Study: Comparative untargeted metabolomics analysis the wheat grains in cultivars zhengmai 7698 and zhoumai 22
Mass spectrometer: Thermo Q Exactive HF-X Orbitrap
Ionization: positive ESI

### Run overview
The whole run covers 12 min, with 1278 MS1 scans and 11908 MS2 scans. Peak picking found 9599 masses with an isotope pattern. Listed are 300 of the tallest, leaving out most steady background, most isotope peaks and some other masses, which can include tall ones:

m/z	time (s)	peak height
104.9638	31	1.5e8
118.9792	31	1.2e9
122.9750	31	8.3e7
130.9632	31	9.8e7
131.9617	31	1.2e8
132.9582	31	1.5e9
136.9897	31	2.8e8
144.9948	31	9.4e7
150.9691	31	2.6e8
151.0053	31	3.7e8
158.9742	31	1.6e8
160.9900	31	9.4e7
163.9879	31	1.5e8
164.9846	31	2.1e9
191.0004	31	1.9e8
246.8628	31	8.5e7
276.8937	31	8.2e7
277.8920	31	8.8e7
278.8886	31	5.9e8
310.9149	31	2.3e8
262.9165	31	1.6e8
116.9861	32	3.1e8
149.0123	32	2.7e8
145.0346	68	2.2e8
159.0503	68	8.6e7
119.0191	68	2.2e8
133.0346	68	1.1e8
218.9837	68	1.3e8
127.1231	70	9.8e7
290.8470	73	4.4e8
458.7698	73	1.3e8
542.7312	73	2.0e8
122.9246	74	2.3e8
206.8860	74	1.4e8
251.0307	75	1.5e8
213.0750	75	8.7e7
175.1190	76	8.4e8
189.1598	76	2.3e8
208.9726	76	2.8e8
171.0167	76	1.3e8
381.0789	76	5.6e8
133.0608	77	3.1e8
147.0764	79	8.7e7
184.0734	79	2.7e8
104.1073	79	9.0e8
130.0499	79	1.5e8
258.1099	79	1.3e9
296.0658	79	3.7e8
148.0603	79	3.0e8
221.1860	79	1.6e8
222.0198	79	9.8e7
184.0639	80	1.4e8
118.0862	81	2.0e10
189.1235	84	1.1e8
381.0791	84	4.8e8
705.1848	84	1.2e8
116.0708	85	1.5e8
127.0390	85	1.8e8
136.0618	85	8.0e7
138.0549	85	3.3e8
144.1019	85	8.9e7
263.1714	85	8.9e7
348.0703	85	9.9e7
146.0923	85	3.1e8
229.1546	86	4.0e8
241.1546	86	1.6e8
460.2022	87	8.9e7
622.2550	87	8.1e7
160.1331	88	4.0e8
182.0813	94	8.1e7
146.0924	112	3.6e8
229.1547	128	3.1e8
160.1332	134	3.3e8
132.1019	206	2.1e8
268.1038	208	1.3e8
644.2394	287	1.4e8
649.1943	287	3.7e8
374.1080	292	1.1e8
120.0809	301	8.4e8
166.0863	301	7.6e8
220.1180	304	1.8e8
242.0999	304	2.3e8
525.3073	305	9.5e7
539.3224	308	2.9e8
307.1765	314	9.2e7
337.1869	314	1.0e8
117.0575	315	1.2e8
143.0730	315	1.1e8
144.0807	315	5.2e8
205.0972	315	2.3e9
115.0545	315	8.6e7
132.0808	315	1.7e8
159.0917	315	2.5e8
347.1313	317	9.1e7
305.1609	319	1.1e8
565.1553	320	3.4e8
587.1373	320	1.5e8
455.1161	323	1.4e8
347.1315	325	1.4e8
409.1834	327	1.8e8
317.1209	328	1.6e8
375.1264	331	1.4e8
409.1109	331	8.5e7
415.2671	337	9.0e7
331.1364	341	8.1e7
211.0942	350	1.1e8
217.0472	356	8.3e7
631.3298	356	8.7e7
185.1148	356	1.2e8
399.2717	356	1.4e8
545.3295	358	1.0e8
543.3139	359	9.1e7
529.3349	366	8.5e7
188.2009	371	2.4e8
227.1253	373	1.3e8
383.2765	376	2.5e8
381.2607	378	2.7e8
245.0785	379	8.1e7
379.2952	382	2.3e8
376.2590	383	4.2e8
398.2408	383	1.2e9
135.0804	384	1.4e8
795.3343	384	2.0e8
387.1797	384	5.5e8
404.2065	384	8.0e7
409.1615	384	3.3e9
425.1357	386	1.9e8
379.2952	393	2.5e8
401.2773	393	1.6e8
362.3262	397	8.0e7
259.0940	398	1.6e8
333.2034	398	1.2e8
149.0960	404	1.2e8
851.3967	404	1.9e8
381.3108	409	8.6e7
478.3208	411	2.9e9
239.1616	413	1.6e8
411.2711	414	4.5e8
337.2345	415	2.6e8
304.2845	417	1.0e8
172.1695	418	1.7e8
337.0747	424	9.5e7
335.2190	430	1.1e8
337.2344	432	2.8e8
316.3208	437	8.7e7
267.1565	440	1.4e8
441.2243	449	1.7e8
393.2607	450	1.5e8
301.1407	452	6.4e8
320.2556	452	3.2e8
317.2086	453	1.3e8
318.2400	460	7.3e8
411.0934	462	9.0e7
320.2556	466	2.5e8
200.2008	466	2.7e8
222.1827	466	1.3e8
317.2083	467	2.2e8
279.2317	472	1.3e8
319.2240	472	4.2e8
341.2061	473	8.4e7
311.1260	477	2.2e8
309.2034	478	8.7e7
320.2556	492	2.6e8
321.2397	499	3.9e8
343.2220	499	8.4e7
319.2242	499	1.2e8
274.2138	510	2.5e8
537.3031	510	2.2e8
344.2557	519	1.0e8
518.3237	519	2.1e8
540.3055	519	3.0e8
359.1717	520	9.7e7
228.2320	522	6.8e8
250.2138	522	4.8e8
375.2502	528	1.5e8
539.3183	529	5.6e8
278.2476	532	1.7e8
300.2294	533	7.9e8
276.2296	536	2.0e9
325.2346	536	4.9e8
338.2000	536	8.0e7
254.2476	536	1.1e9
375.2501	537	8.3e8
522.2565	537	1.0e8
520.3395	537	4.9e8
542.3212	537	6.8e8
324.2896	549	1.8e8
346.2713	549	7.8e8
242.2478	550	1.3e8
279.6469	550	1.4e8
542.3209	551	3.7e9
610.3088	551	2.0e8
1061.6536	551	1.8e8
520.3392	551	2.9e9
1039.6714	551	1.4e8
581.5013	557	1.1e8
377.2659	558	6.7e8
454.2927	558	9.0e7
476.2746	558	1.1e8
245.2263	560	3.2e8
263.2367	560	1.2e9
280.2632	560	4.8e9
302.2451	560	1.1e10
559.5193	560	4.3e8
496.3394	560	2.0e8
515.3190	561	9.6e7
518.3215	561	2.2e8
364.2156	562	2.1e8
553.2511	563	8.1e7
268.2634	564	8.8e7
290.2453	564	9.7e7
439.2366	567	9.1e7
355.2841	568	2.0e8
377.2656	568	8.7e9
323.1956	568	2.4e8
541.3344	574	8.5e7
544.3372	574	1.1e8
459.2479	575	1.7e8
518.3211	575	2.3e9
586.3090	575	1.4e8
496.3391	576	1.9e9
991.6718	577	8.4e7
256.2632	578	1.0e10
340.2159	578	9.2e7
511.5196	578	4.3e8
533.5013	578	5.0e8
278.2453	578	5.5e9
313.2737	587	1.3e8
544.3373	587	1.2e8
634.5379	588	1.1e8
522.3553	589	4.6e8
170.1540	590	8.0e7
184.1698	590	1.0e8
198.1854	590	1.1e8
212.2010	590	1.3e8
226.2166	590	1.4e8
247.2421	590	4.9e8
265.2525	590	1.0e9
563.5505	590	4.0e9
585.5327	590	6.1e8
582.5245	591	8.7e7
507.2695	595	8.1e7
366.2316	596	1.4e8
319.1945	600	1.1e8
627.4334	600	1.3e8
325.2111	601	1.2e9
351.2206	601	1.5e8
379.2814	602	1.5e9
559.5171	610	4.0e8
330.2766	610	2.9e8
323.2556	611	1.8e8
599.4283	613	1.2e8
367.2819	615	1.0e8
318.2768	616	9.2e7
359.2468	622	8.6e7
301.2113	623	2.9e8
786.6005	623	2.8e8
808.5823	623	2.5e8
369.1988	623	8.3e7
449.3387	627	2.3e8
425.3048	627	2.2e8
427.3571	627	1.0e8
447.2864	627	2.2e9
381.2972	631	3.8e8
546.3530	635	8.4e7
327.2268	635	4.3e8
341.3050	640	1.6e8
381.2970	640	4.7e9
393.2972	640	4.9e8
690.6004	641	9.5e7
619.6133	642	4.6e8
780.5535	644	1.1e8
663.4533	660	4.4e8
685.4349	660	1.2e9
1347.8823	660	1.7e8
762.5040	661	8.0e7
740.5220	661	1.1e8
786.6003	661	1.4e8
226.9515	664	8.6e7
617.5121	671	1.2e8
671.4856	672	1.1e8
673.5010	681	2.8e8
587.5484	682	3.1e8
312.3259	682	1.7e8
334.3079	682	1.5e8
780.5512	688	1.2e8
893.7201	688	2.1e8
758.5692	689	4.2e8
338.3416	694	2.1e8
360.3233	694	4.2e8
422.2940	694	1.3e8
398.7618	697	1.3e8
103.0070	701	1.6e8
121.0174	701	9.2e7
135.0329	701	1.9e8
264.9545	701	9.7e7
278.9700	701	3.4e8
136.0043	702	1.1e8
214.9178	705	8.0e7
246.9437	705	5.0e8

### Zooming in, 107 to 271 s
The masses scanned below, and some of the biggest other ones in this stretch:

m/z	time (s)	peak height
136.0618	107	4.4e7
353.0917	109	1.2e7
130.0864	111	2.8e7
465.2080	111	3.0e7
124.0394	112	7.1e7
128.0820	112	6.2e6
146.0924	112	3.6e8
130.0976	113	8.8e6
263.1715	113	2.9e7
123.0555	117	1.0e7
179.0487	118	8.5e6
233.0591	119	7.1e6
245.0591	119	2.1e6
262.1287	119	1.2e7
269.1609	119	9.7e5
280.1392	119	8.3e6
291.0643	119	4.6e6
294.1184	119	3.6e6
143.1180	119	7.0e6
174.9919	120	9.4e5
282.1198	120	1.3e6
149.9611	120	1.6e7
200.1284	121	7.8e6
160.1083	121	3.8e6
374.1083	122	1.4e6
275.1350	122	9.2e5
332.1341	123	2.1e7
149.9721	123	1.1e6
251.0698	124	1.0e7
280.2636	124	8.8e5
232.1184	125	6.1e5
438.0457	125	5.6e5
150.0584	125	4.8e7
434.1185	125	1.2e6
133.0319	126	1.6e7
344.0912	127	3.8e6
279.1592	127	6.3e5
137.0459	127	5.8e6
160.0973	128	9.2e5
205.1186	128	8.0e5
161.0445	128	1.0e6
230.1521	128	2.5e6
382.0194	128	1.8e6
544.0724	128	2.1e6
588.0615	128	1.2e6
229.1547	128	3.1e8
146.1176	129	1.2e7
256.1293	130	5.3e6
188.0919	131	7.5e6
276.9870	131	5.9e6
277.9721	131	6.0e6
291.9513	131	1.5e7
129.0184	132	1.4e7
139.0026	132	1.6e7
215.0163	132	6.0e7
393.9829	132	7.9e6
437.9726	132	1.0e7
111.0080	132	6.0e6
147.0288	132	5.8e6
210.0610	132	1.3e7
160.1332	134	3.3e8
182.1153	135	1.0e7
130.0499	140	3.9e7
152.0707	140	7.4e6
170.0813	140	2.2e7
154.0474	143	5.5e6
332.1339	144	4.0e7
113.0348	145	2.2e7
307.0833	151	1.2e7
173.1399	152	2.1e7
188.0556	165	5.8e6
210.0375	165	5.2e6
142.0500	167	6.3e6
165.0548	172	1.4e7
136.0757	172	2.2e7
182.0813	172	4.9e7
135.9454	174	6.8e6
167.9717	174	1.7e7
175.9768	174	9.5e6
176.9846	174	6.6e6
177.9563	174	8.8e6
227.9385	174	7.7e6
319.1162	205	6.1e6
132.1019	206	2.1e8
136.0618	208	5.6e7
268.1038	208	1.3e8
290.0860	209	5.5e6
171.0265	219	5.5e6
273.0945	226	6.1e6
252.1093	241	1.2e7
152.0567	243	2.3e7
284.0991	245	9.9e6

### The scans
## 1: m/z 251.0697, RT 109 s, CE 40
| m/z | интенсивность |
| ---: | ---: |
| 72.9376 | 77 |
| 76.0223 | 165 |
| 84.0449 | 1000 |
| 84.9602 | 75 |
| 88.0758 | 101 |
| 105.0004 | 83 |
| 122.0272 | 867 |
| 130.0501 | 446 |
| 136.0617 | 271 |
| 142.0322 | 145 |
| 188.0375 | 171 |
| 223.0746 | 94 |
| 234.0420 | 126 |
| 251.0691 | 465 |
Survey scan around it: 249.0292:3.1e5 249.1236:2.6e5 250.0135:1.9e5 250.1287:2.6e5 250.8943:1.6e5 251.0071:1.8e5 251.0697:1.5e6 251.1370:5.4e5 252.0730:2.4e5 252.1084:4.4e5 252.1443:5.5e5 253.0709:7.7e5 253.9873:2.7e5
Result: Formula C8H14N2O5S, ion [M+H]+. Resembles gamma-Glutamylcysteine (NC(CCC(=O)NC(CS)C(=O)O)C(=O)O) but not peak for peak; possibly an isomer.
Assigned peaks: 76.0223 = C2H6NS+; 84.0449 = C4H6NO+; 105.0004 = C3H5O2S+; 122.0272 = C3H8NO2S+; 130.0501 = C5H8NO3+; 142.0322 = C6H8NOS+; 188.0375 = C7H10NO3S+ (loss of CH5NO2); 251.0691 = C8H15N2O5S+ (precursor)

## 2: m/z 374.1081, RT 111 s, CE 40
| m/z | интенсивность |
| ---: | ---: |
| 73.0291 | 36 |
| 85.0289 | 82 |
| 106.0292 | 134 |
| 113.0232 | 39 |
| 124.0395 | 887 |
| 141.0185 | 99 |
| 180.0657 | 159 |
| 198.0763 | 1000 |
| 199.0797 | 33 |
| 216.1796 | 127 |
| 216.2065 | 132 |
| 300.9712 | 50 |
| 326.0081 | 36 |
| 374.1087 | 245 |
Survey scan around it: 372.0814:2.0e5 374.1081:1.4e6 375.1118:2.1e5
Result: Composition C15H20NO10+; not identified further. Class: Organooxygen compounds.
Assigned peaks: 85.0289 = C4H5O2+; 106.0292 = C6H4NO+; 124.0395 = C6H6NO2+; 141.0185 = C6H5O4+; 180.0657 = C9H10NO3+; 198.0763 = C9H12NO4+; 374.1087 = C15H20NO10+ (precursor)

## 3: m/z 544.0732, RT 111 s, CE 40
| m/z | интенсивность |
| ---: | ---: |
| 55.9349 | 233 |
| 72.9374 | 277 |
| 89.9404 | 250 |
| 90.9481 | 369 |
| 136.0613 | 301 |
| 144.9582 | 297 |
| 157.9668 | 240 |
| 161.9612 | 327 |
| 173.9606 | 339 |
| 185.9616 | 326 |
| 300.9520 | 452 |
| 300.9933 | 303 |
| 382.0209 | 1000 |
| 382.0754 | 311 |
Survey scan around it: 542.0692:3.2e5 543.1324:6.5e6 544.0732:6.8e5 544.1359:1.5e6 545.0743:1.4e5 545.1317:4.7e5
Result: Reads as inorganic or metal-containing ion. The spectrum may be mixed.

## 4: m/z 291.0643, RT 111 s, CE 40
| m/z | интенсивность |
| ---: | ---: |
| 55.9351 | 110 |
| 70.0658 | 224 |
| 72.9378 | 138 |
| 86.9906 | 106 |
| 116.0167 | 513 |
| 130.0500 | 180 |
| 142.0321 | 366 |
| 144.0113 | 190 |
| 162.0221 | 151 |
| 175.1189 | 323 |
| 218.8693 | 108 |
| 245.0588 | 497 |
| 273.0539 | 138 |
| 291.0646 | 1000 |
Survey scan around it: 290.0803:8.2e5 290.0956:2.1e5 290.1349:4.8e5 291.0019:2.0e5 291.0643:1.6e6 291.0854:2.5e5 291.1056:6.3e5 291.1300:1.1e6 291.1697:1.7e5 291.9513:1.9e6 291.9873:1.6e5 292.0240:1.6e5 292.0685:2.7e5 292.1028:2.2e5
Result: Ion formula probably C10H15N2O6S+. The spectrum may be mixed.
Assigned peaks: 70.0658 = C4H8N+; 86.9906 = C3H3OS+; 116.0167 = C4H6NOS+; 130.0500 = C5H8NO3+; 142.0321 = C6H8NOS+; 144.0113 = C5H6NO2S+; 162.0221 = C5H8NO3S+; 273.0539 = C10H13N2O5S+ (loss of H2O); 291.0646 = C10H15N2O6S+ (precursor)
Structure candidates for C10H16N2O7S [M+H-H2O]+, most likely first: O=C(O)CCC(NC(CS)C(=O)NCC(=O)O)C(=O)O (in silico) (17%); other (83%)

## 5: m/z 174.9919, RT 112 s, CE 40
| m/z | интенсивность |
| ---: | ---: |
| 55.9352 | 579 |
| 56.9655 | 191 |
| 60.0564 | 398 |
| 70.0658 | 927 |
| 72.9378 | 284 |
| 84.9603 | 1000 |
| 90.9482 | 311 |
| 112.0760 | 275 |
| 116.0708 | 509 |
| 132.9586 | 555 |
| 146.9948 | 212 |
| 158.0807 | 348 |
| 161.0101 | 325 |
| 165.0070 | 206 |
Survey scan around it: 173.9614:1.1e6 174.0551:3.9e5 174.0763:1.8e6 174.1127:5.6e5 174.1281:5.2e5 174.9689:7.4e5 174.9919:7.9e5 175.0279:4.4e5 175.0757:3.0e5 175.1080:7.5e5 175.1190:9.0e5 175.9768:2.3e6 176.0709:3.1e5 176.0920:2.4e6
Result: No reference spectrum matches. No confident formula. The spectrum may be mixed.

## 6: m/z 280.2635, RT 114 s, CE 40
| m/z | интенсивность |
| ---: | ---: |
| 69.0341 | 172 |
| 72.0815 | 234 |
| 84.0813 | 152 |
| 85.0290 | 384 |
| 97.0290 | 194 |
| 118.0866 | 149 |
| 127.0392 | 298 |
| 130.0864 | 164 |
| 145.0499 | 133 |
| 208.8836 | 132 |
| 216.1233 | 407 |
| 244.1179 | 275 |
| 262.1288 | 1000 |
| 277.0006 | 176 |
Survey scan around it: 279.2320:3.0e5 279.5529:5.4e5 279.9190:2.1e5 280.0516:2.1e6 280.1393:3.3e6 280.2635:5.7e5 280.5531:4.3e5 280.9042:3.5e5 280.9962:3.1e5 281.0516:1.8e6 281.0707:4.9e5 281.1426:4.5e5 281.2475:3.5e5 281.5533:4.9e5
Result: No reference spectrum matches. No confident formula. Small ions: 84.0813 C5H10N+, 72.0815 C4H10N+, 69.0341 C4H5O+. Possible markers: 84.0813 (lysine or pipecolate immonium). The spectrum may be mixed.

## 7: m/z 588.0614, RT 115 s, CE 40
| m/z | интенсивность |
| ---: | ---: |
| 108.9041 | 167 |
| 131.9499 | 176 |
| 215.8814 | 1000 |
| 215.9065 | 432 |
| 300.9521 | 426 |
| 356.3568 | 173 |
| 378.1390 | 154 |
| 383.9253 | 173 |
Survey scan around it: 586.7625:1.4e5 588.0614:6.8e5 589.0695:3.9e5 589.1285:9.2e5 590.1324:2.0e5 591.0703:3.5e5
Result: Reads as inorganic or metal-containing ion.

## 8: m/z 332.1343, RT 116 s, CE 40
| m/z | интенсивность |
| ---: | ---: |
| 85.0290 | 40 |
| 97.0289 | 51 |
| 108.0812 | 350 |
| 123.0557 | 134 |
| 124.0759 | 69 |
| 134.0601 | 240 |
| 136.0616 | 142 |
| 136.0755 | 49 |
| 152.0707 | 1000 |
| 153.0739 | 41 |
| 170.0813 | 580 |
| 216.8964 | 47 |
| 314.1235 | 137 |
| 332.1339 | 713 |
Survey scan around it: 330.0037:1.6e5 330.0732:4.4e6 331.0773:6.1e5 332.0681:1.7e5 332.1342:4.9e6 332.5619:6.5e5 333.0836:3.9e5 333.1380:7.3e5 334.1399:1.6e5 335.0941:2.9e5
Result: Composition C14H22NO8+; not identified further.
Assigned peaks: 97.0289 = C5H5O2+; 108.0812 = C7H10N+; 124.0759 = C7H10NO+; 134.0601 = C8H8NO+; 136.0616 = C4H10NO4+; 136.0755 = C8H10NO+; 152.0707 = C8H10NO2+; 170.0813 = C8H12NO3+; 314.1235 = C14H20NO7+ (loss of H2O); 332.1339 = C14H22NO8+ (precursor)

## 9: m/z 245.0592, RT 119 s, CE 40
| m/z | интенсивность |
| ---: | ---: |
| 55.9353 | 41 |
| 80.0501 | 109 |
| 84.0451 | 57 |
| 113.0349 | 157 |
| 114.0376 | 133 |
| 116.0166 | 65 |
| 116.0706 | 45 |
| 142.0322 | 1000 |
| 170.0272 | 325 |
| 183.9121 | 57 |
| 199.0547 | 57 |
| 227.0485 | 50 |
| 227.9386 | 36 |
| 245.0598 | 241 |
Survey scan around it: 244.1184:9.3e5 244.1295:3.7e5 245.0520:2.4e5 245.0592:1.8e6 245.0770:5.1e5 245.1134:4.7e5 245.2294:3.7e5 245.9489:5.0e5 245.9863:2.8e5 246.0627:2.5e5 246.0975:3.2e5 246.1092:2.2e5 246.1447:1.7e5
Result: Ion formula probably C9H13N2O4S+. Possibly formed in the source.
Assigned peaks: 80.0501 = C5H6N+; 84.0451 = C4H6NO+; 113.0349 = C4H5N2O2+; 114.0376 = C5H8NS+; 116.0166 = C4H6NOS+; 116.0706 = C5H10NO2+; 142.0322 = C6H8NOS+; 170.0272 = C7H8NO2S+ (loss of C2H5NO2); 199.0547 = C8H11N2O2S+ (loss of CH2O2); 227.0485 = C9H11N2O3S+ (loss of H2O); 245.0598 = C9H13N2O4S+ (precursor)

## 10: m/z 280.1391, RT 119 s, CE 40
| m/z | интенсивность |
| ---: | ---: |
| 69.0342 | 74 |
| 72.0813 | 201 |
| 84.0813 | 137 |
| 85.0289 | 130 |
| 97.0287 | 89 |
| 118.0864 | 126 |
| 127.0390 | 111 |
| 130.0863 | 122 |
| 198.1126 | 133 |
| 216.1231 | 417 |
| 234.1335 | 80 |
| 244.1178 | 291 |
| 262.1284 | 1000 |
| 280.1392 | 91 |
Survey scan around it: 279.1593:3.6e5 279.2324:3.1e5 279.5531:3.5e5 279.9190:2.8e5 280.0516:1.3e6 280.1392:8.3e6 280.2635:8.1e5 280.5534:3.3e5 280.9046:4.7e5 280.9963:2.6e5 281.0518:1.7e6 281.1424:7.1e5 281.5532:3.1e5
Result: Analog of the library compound (CC(C)(C)C(N)C(=O)OCC(=O)C(O)C(O)C(O)CO); mass difference -14.0157, -CH2. Formula C11H21NO7, [M+H]+. The link is tentative.
Assigned peaks: 72.0813 = C4H10N+; 84.0813 = C5H10N+; 85.0289 = C4H5O2+; 97.0287 = C5H5O2+; 118.0864 = C5H12NO2+; 130.0863 = C6H12NO2+; 198.1126 = C10H16NO3+; 216.1231 = C10H18NO4+ (loss of CH2O2 + H2O); 234.1335 = C10H20NO5+ (loss of CH2O2); 244.1178 = C11H18NO5+ (loss of 2 H2O); 262.1284 = C11H20NO6+ (loss of H2O); 280.1392 = C11H22NO7+ (precursor)

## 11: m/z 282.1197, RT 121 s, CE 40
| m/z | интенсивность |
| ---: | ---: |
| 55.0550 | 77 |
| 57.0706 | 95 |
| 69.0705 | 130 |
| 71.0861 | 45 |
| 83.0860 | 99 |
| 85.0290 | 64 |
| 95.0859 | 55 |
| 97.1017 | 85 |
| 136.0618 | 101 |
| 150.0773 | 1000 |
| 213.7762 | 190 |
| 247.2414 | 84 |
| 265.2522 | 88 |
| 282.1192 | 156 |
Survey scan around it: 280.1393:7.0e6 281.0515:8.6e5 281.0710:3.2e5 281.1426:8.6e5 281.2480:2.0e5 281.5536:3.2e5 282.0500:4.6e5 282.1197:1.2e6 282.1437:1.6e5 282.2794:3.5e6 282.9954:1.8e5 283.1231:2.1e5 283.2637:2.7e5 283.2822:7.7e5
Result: Composition C11H16N5O4+; not identified further.
Assigned peaks: 55.0550 = C4H7+; 57.0706 = C4H9+; 69.0705 = C5H9+; 71.0861 = C5H11+; 83.0860 = C6H11+; 85.0290 = C4H5O2+; 95.0859 = C7H11+; 97.1017 = C7H13+; 136.0618 = C5H6N5+; 150.0773 = C6H8N5+; 282.1192 = C11H16N5O4+ (precursor)

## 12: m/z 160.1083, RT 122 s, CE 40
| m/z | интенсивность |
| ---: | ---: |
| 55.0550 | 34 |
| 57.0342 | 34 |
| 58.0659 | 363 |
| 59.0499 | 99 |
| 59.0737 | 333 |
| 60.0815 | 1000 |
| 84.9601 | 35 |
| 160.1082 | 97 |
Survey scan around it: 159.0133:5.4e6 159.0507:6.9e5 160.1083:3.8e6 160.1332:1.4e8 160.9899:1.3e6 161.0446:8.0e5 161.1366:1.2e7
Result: Composition C6H14N3O2+; not identified further.
Assigned peaks: 58.0659 = C3H8N+; 59.0499 = C3H7O+; 60.0815 = C3H10N+; 160.1082 = C6H14N3O2+ (precursor)

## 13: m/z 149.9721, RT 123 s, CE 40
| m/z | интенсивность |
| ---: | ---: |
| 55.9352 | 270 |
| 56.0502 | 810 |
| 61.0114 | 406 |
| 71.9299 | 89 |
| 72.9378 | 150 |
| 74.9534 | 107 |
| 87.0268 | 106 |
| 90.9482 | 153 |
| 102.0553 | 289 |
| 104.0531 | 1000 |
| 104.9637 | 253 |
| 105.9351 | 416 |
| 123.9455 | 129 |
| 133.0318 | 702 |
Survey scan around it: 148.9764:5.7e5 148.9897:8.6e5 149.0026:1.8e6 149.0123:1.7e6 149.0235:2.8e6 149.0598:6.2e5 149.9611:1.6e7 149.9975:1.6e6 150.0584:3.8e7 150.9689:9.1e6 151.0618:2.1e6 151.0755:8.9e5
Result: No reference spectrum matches. No confident formula. The spectrum may be mixed.

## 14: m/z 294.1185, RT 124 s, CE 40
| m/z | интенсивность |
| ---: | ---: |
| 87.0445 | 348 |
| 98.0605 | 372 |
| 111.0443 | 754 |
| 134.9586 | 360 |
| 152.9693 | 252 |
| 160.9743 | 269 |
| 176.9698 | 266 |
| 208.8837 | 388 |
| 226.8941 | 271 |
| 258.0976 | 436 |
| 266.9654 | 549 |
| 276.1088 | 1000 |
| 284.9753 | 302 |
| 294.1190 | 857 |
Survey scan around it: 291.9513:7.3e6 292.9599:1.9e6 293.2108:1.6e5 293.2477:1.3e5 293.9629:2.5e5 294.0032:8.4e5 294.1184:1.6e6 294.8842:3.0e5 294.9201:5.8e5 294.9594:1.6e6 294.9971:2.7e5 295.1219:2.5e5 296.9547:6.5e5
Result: C11H20NO8+; most likely C11H19NO8 as [M+H]+. No structure assigned. Much of the strong signal is not assigned to this ion.

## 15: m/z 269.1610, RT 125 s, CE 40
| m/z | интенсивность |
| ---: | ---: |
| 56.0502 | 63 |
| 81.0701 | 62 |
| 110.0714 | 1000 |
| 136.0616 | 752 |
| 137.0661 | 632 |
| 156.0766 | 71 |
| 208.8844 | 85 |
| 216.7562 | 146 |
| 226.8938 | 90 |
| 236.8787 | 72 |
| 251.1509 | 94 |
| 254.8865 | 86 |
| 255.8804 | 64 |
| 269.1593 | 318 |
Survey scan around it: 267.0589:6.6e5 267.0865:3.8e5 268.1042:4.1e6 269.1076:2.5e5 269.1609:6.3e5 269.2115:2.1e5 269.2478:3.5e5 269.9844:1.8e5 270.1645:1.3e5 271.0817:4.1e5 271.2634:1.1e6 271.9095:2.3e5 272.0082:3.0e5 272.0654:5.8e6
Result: Ion formula probably C12H21N4O3+. The spectrum may be mixed.

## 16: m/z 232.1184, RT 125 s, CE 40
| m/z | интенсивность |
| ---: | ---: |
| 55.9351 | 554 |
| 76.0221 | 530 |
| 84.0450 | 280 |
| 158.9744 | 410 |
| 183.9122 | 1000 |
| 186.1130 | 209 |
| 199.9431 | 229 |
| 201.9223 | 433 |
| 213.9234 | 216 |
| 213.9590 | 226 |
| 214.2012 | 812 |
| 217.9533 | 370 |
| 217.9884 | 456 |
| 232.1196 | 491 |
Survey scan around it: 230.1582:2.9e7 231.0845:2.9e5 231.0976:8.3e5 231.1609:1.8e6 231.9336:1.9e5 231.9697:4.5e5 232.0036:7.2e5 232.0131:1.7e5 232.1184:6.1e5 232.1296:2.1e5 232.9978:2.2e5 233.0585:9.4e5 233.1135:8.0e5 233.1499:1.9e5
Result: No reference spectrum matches. No confident formula. Small ions: 84.0450 C4H6NO+. Possible markers: 84.0450 (glutamate or glutamine fragment). The spectrum may be mixed.

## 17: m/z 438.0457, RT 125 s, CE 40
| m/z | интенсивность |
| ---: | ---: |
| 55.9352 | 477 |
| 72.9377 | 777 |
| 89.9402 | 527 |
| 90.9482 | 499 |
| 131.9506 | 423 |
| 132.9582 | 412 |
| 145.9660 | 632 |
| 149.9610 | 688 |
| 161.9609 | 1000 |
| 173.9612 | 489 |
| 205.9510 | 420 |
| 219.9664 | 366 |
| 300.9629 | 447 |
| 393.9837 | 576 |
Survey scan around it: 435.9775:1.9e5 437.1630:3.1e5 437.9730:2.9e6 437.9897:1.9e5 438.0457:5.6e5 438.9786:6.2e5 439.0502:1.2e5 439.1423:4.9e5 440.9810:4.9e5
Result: Reads as inorganic or metal-containing ion. The spectrum may be mixed.

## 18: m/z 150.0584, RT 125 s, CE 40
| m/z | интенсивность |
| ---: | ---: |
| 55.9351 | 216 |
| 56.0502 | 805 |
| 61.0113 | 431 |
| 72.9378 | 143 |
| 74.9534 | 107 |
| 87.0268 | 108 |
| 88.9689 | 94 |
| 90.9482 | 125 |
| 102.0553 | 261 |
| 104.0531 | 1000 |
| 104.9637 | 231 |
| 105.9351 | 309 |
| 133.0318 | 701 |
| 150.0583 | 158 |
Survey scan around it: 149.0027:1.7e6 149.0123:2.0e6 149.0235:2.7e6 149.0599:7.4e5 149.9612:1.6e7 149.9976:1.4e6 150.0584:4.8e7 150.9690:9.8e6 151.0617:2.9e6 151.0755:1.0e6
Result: [M+H]+ of C5H11NO2S, probably Methionine, CSCCC(N)C(=O)O.
Assigned peaks: 56.0502 = C3H6N+ (loss of C2H6O2S); 61.0113 = C2H5S+ (loss of C3H7NO2); 87.0268 = C4H7S+ (loss of CH5NO2); 102.0553 = C4H8NO2+ (loss of CH4S); 104.0531 = C4H10NS+ (loss of CH2O2); 133.0318 = C5H9O2S+ (loss of NH3); 150.0583 = C5H12NO2S+ (precursor)
Structure candidates for C5H11NO2S [M+H]+, most likely first: Methionine, CSCCC(N)C(=O)O (79%); other (21%)

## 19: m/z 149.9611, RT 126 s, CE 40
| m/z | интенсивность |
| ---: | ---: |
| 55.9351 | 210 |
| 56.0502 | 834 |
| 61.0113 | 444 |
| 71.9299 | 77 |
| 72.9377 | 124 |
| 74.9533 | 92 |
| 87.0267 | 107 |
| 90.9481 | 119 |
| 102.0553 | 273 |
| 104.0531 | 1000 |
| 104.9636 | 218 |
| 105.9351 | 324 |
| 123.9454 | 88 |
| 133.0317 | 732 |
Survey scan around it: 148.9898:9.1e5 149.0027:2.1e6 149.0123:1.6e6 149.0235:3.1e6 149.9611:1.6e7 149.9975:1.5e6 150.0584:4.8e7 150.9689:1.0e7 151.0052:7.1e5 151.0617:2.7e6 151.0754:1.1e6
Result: Reads as inorganic or metal-containing ion. The spectrum may be mixed.

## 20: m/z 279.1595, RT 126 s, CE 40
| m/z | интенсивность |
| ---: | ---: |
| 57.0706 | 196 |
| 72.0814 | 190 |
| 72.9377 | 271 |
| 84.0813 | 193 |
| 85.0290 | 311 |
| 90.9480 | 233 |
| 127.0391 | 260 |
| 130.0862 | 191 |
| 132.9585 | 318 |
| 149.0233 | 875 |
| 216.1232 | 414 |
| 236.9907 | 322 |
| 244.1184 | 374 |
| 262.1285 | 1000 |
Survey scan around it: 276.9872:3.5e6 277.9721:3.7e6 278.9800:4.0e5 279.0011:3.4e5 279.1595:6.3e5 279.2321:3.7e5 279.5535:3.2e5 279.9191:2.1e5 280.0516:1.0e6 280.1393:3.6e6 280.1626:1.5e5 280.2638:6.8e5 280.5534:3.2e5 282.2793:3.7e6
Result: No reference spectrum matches. No confident formula. Small ions: 130.0862 C6H12NO2+, 127.0391 C6H7O3+, 85.0290 C4H5O2+, 84.0813 C5H10N+, 72.0814 C4H10N+, 57.0706 C4H9+. Possible markers: 84.0813 (lysine or pipecolate immonium). The spectrum may be mixed.

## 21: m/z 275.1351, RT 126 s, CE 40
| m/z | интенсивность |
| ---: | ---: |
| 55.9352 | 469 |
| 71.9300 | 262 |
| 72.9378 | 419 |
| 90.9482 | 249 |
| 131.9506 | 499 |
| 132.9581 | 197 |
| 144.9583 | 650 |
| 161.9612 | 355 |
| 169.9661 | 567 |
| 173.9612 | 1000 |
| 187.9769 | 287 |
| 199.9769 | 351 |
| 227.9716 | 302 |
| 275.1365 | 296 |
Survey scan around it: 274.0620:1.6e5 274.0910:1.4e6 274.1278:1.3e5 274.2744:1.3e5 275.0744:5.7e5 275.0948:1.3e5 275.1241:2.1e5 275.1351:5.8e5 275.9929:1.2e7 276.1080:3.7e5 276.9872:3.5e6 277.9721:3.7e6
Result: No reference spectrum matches. No confident formula. The spectrum may be mixed.

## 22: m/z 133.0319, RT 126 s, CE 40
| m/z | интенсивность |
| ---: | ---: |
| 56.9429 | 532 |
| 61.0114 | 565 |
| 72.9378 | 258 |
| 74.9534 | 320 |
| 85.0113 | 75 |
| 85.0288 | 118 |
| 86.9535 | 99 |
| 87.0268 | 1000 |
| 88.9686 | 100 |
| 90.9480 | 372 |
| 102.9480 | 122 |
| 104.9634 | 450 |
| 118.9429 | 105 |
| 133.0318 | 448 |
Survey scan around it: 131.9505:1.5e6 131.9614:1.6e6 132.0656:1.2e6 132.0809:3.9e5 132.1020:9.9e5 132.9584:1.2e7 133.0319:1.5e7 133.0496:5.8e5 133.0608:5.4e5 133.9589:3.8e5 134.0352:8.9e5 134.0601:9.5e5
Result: Appears at about the same time as scan 18, and the two masses fit one molecule, C5H11NO2S, as [M+H]+ there and [M+H-NH3]+ here. So this ion is probably C5H9O2S+.

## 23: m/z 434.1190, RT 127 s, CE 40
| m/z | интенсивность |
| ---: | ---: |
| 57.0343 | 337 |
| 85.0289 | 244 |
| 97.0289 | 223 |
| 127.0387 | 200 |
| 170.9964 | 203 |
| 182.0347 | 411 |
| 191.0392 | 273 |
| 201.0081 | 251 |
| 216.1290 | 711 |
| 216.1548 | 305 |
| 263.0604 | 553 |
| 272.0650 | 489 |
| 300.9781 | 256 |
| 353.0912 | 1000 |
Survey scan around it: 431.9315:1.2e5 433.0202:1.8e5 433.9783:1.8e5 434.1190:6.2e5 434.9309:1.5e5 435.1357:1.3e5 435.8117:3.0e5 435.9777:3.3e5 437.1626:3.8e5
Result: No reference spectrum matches. No confident formula. Small ions: 97.0289 C5H5O2+, 85.0289 C4H5O2+.

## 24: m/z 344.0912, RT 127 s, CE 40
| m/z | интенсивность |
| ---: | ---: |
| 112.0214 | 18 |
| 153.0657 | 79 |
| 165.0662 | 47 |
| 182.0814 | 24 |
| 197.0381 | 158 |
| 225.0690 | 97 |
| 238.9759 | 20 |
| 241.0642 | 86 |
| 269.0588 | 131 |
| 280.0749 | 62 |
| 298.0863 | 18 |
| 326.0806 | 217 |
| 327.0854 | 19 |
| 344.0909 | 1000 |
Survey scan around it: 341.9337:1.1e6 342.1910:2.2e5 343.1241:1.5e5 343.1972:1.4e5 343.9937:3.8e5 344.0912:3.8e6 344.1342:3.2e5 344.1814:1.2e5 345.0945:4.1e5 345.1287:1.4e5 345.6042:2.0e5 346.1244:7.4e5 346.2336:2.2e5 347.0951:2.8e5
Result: C13H18N3O6S+; most likely C13H17N3O6S as [M+H]+. No structure assigned.
Assigned peaks: 112.0214 = C5H6NS+; 153.0657 = C7H9N2O2+; 165.0662 = C8H9N2O2+; 182.0814 = C9H12NO3+; 197.0381 = C8H9N2O2S+; 225.0690 = C10H13N2O2S+; 241.0642 = C10H13N2O3S+; 280.0749 = C12H14N3O3S+ (loss of CH2O2 + H2O); 298.0863 = C12H16N3O4S+ (loss of CH2O2); 326.0806 = C13H16N3O5S+ (loss of H2O); 344.0909 = C13H18N3O6S+ (precursor)

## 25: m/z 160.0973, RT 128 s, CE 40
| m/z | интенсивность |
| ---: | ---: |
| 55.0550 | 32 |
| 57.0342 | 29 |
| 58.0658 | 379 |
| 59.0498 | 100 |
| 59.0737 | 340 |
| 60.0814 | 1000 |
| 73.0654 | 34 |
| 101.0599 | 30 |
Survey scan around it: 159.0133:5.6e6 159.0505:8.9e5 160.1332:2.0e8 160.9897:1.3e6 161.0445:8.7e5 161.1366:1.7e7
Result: Composition C7H14NO3+; not identified further.
Assigned peaks: 58.0658 = C3H8N+; 59.0498 = C3H7O+; 60.0814 = C3H10N+
Structure candidates, most likely first: C[N+](C)(C)C(C=O)CC(=O)O as [M]+ (in silico) (6%); C[N+](C)(C)C(CC=O)C(=O)O as [M]+ (in silico) (5%); C[N+](C)(C)CCC(=O)C(=O)O as [M]+ (in silico) (4%); 3-Dehydrocarnitine, C[N+](C)(C)CC(=O)CC(=O)[O-] as [M+H]+ (3%); other (82%)

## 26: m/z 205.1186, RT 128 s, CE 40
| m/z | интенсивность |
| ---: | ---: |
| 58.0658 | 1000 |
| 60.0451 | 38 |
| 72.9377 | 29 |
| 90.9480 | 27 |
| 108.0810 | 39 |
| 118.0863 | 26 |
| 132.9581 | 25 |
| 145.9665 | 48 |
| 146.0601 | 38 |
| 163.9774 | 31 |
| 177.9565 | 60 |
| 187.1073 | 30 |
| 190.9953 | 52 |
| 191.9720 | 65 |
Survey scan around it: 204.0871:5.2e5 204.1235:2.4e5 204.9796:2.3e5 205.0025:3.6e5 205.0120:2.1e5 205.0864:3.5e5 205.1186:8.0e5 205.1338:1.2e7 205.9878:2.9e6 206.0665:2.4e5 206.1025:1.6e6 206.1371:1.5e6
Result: C8H17N2O4+; most likely C8H16N2O4 as [M+H]+. No structure assigned. The spectrum may be mixed.
Assigned peaks: 58.0658 = C3H8N+

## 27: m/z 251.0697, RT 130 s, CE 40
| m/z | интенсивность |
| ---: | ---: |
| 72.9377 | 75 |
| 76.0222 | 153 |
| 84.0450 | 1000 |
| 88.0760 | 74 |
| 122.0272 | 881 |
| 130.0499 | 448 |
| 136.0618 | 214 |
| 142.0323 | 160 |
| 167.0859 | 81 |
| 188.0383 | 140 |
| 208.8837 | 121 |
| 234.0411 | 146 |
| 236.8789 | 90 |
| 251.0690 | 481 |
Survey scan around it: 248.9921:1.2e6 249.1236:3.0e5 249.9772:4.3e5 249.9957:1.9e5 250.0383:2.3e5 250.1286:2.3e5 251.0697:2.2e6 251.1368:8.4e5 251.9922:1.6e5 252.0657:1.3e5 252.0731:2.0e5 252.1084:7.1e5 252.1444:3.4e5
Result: Tentative: gamma-Glutamylcysteine (C8H14N2O5S, [M+H]+), NC(CCC(=O)NC(CS)C(=O)O)C(=O)O, or a close isomer.
Assigned peaks: 76.0222 = C2H6NS+; 84.0450 = C4H6NO+; 122.0272 = C3H8NO2S+; 130.0499 = C5H8NO3+; 142.0323 = C6H8NOS+; 188.0383 = C7H10NO3S+ (loss of CH5NO2); 251.0690 = C8H15N2O5S+ (precursor)

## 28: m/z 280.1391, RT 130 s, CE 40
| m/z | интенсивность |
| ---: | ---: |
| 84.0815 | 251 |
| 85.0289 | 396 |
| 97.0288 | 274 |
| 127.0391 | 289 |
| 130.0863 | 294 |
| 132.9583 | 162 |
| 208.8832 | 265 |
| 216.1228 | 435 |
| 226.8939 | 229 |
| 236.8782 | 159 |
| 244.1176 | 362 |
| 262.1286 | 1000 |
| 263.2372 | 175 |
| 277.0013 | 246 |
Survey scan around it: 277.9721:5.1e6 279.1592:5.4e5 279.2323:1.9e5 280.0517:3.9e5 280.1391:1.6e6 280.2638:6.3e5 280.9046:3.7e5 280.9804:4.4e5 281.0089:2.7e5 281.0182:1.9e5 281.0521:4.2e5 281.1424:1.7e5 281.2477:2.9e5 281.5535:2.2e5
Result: Composition C11H22NO7+; not identified further.
Assigned peaks: 84.0815 = C5H10N+; 85.0289 = C4H5O2+; 97.0288 = C5H5O2+; 127.0391 = C6H7O3+; 130.0863 = C6H12NO2+; 216.1228 = C10H18NO4+ (loss of CH2O2 + H2O); 262.1286 = C11H20NO6+ (loss of H2O)
Structure candidates for C11H21NO7 [M+H]+, most likely first: N-(1-Deoxy-1-fructosyl)valine, CC(C)C(NCC1(O)OC(CO)C(O)C1O)C(=O)O (14%); CC(C)C(NCC(=O)C(O)C(O)C(O)CO)C(=O)O (12%); N-(1-deoxy-fructopyranos-1-yl)-valine betaine, CC(C)C(NCC1(O)OCC(O)C(O)C1O)C(=O)O (11%); other (63%)

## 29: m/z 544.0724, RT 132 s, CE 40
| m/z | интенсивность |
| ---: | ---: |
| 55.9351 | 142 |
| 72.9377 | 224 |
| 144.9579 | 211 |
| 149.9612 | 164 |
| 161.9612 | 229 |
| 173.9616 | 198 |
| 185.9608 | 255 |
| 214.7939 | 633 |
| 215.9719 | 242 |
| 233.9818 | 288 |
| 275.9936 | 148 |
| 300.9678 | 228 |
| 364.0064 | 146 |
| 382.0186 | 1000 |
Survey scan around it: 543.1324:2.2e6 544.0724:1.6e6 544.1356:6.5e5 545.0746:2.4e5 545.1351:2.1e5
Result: Reads as inorganic or metal-containing ion.

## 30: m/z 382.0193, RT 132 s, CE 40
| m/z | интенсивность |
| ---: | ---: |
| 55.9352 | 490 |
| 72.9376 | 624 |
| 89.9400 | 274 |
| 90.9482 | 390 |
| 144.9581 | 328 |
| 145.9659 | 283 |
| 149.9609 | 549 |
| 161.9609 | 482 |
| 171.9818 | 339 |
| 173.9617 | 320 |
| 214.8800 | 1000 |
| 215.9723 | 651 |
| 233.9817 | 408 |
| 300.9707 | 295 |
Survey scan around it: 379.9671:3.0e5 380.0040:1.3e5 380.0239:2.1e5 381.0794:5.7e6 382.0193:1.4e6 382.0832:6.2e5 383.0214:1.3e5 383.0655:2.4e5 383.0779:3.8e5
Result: Reads as inorganic or metal-containing ion.

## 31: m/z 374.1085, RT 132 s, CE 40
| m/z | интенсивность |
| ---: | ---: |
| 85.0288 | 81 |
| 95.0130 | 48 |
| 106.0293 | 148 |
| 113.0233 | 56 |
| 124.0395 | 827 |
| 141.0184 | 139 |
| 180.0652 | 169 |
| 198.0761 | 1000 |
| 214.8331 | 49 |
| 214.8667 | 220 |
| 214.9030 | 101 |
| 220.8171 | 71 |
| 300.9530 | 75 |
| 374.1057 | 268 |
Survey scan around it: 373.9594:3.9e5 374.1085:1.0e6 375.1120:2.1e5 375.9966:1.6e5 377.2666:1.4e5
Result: C15H20NO10+; most likely C15H19NO10 as [M+H]+. No structure assigned.
Assigned peaks: 85.0288 = C4H5O2+; 95.0130 = C5H3O2+; 106.0293 = C6H4NO+; 113.0233 = C5H5O3+; 124.0395 = C6H6NO2+; 141.0184 = C6H5O4+; 180.0652 = C9H10NO3+; 198.0761 = C9H12NO4+; 374.1057 = C15H20NO10+ (precursor)
Structure candidates for C15H19NO10 [M+H]+, most likely first: O=C(OCC(O)COC1OC(C(=O)O)C(O)C(O)C1O)c1cccnc1 (in silico) (15%); O=C(OCC(CO)OC1OC(C(=O)O)C(O)C(O)C1O)c1cccnc1 (in silico) (6%); other (79%)

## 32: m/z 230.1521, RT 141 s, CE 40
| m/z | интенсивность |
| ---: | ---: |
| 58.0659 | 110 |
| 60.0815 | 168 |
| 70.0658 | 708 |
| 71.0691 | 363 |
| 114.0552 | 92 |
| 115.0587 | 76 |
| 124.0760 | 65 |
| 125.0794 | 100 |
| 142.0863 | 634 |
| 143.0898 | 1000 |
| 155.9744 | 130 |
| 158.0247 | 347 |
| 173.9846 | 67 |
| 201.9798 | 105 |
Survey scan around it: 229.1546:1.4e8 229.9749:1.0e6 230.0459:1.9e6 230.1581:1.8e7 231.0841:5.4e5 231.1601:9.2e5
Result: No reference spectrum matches. No confident formula. Small ions: 124.0760 C7H10NO+, 114.0552 C5H8NO2+, 70.0658 C4H8N+, 60.0815 C3H10N+, 58.0659 C3H8N+. Possible markers: 70.0658 (proline immonium). The spectrum may be mixed.

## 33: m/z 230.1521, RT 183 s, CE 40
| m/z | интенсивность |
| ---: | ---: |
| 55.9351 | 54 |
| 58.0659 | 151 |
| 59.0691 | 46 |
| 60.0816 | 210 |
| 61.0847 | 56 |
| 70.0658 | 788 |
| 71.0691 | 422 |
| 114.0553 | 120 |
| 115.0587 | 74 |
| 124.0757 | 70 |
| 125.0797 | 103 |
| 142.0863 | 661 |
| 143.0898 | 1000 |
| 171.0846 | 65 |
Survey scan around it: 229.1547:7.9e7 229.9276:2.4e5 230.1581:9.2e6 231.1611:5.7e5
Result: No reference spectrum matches. No confident formula. Small ions: 124.0757 C7H10NO+, 114.0553 C5H8NO2+, 70.0658 C4H8N+. Possible markers: 70.0658 (proline immonium). The spectrum may be mixed.

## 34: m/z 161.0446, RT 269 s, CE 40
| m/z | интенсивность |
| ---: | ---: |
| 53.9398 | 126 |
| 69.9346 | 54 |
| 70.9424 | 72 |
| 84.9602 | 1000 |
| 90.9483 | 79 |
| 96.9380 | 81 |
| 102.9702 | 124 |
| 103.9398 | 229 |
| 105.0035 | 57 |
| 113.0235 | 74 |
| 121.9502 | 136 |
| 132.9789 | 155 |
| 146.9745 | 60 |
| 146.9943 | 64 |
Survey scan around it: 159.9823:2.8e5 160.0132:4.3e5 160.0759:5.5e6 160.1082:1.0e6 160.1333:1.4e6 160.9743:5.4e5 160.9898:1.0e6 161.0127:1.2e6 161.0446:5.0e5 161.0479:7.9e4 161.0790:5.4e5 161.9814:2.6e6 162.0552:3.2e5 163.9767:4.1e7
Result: Ion formula probably C6H9O5+. This spectrum alone may not be enough to confirm it. Much of the strong signal is not assigned to this ion. The spectrum may be mixed.

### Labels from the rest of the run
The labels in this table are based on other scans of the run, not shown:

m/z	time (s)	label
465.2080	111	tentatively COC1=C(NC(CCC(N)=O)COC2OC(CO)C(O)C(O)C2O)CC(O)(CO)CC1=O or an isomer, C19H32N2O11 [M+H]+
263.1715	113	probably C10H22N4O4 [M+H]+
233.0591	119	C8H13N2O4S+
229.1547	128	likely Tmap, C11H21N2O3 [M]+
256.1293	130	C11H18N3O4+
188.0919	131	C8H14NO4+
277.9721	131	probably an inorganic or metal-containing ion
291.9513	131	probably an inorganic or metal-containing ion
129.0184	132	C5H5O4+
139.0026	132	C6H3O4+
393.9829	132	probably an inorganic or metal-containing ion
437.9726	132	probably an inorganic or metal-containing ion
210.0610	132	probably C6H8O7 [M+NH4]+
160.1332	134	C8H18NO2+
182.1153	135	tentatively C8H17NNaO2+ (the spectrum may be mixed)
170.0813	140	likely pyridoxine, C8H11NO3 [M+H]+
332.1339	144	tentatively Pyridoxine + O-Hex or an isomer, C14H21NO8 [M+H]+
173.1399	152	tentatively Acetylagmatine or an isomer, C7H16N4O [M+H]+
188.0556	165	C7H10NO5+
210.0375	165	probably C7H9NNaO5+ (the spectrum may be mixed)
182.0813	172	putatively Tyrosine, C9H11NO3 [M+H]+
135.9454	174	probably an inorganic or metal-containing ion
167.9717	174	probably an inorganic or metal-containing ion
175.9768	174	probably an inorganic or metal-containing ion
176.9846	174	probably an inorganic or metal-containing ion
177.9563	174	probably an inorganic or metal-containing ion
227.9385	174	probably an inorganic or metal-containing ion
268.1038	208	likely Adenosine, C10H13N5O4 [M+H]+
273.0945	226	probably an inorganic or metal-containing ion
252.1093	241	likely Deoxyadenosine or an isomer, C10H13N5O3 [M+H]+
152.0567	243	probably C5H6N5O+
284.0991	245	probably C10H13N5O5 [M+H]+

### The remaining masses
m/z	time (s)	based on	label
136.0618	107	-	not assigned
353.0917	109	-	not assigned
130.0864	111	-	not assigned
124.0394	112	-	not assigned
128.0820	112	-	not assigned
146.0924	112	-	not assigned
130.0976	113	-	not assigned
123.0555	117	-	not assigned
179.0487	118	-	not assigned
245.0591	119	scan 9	tentatively C9H13N2O4S+
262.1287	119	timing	probably [M+H-H2O]+ of the molecule that gives 280.1392 (C11H21NO7)
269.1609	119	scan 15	tentatively C12H21N4O3+ (the spectrum may be mixed)
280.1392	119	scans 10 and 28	probably C11H21NO7 [M+H]+
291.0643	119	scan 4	tentatively C10H15N2O6S+ (the spectrum may be mixed)
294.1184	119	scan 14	probably C11H19NO8 [M+H]+ (the spectrum may be mixed)
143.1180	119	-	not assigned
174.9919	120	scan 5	not assigned
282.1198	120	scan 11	C11H16N5O4+
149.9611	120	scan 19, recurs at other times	probably an inorganic or metal-containing ion (perhaps background, or a peak's tail)
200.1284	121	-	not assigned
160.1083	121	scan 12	C6H14N3O2+
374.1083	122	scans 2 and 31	probably C15H19NO10 [M+H]+
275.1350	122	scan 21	not assigned
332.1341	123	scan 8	C14H22NO8+
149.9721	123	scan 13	not assigned
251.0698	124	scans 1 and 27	tentatively gamma-Glutamylcysteine or an isomer, C8H14N2O5S [M+H]+
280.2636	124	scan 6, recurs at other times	not assigned (perhaps background, or a peak's tail)
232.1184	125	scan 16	not assigned
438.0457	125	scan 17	probably an inorganic or metal-containing ion
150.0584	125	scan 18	likely Methionine, C5H11NO2S [M+H]+
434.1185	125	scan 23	not assigned
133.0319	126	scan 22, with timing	probably [M+H-NH3]+ of the molecule that gives 150.0584 (likely Methionine)
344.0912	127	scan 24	probably C13H17N3O6S [M+H]+
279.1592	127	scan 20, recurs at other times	not assigned (perhaps background, or a peak's tail)
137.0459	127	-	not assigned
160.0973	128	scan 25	C7H14NO3+
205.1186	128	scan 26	probably C8H16N2O4 [M+H]+ (the spectrum may be mixed)
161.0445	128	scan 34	tentatively C6H9O5+ (the spectrum may be mixed)
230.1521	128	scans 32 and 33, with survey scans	probably an isotope peak of 229.1547
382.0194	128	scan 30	probably an inorganic or metal-containing ion
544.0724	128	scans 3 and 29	probably an inorganic or metal-containing ion
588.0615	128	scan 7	probably an inorganic or metal-containing ion
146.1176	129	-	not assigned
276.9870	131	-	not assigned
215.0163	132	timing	probably [M+Na]+ of the molecule that gives 210.0610 (C6H8O7)
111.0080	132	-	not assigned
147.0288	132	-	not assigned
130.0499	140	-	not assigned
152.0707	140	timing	probably [M+H-H2O]+ of the molecule that gives 170.0813 (likely pyridoxine)
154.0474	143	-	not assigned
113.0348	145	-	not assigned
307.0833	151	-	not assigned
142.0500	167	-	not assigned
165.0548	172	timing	probably [M+H-NH3]+ of the molecule that gives 182.0813 (putatively Tyrosine)
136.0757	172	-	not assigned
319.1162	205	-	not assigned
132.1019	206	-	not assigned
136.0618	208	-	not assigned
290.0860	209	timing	probably [M+Na]+ of the molecule that gives 268.1038 (likely Adenosine)
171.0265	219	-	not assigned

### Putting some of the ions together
- At 119 s, 2 masses probably come from one molecule, C11H21NO7: 280.1392 [M+H]+ and 262.1287 [M+H-H2O]+.
- At 125 s, 2 masses probably come from one molecule, likely Methionine (C5H11NO2S): 150.0584 [M+H]+ and 133.0319 [M+H-NH3]+.
- At 132 s, 2 masses probably come from one molecule, C6H8O7: 210.0610 [M+NH4]+ and 215.0163 [M+Na]+.
- At 140 s, 2 masses probably come from one molecule, likely pyridoxine (C8H11NO3): 170.0813 [M+H]+ and 152.0707 [M+H-H2O]+.
- At 172 s, 2 masses probably come from one molecule, putatively Tyrosine (C9H11NO3): 182.0813 [M+H]+ and 165.0548 [M+H-NH3]+.
- At 208 s, 2 masses probably come from one molecule, likely Adenosine (C10H13N5O4): 268.1038 [M+H]+ and 290.0860 [M+Na]+.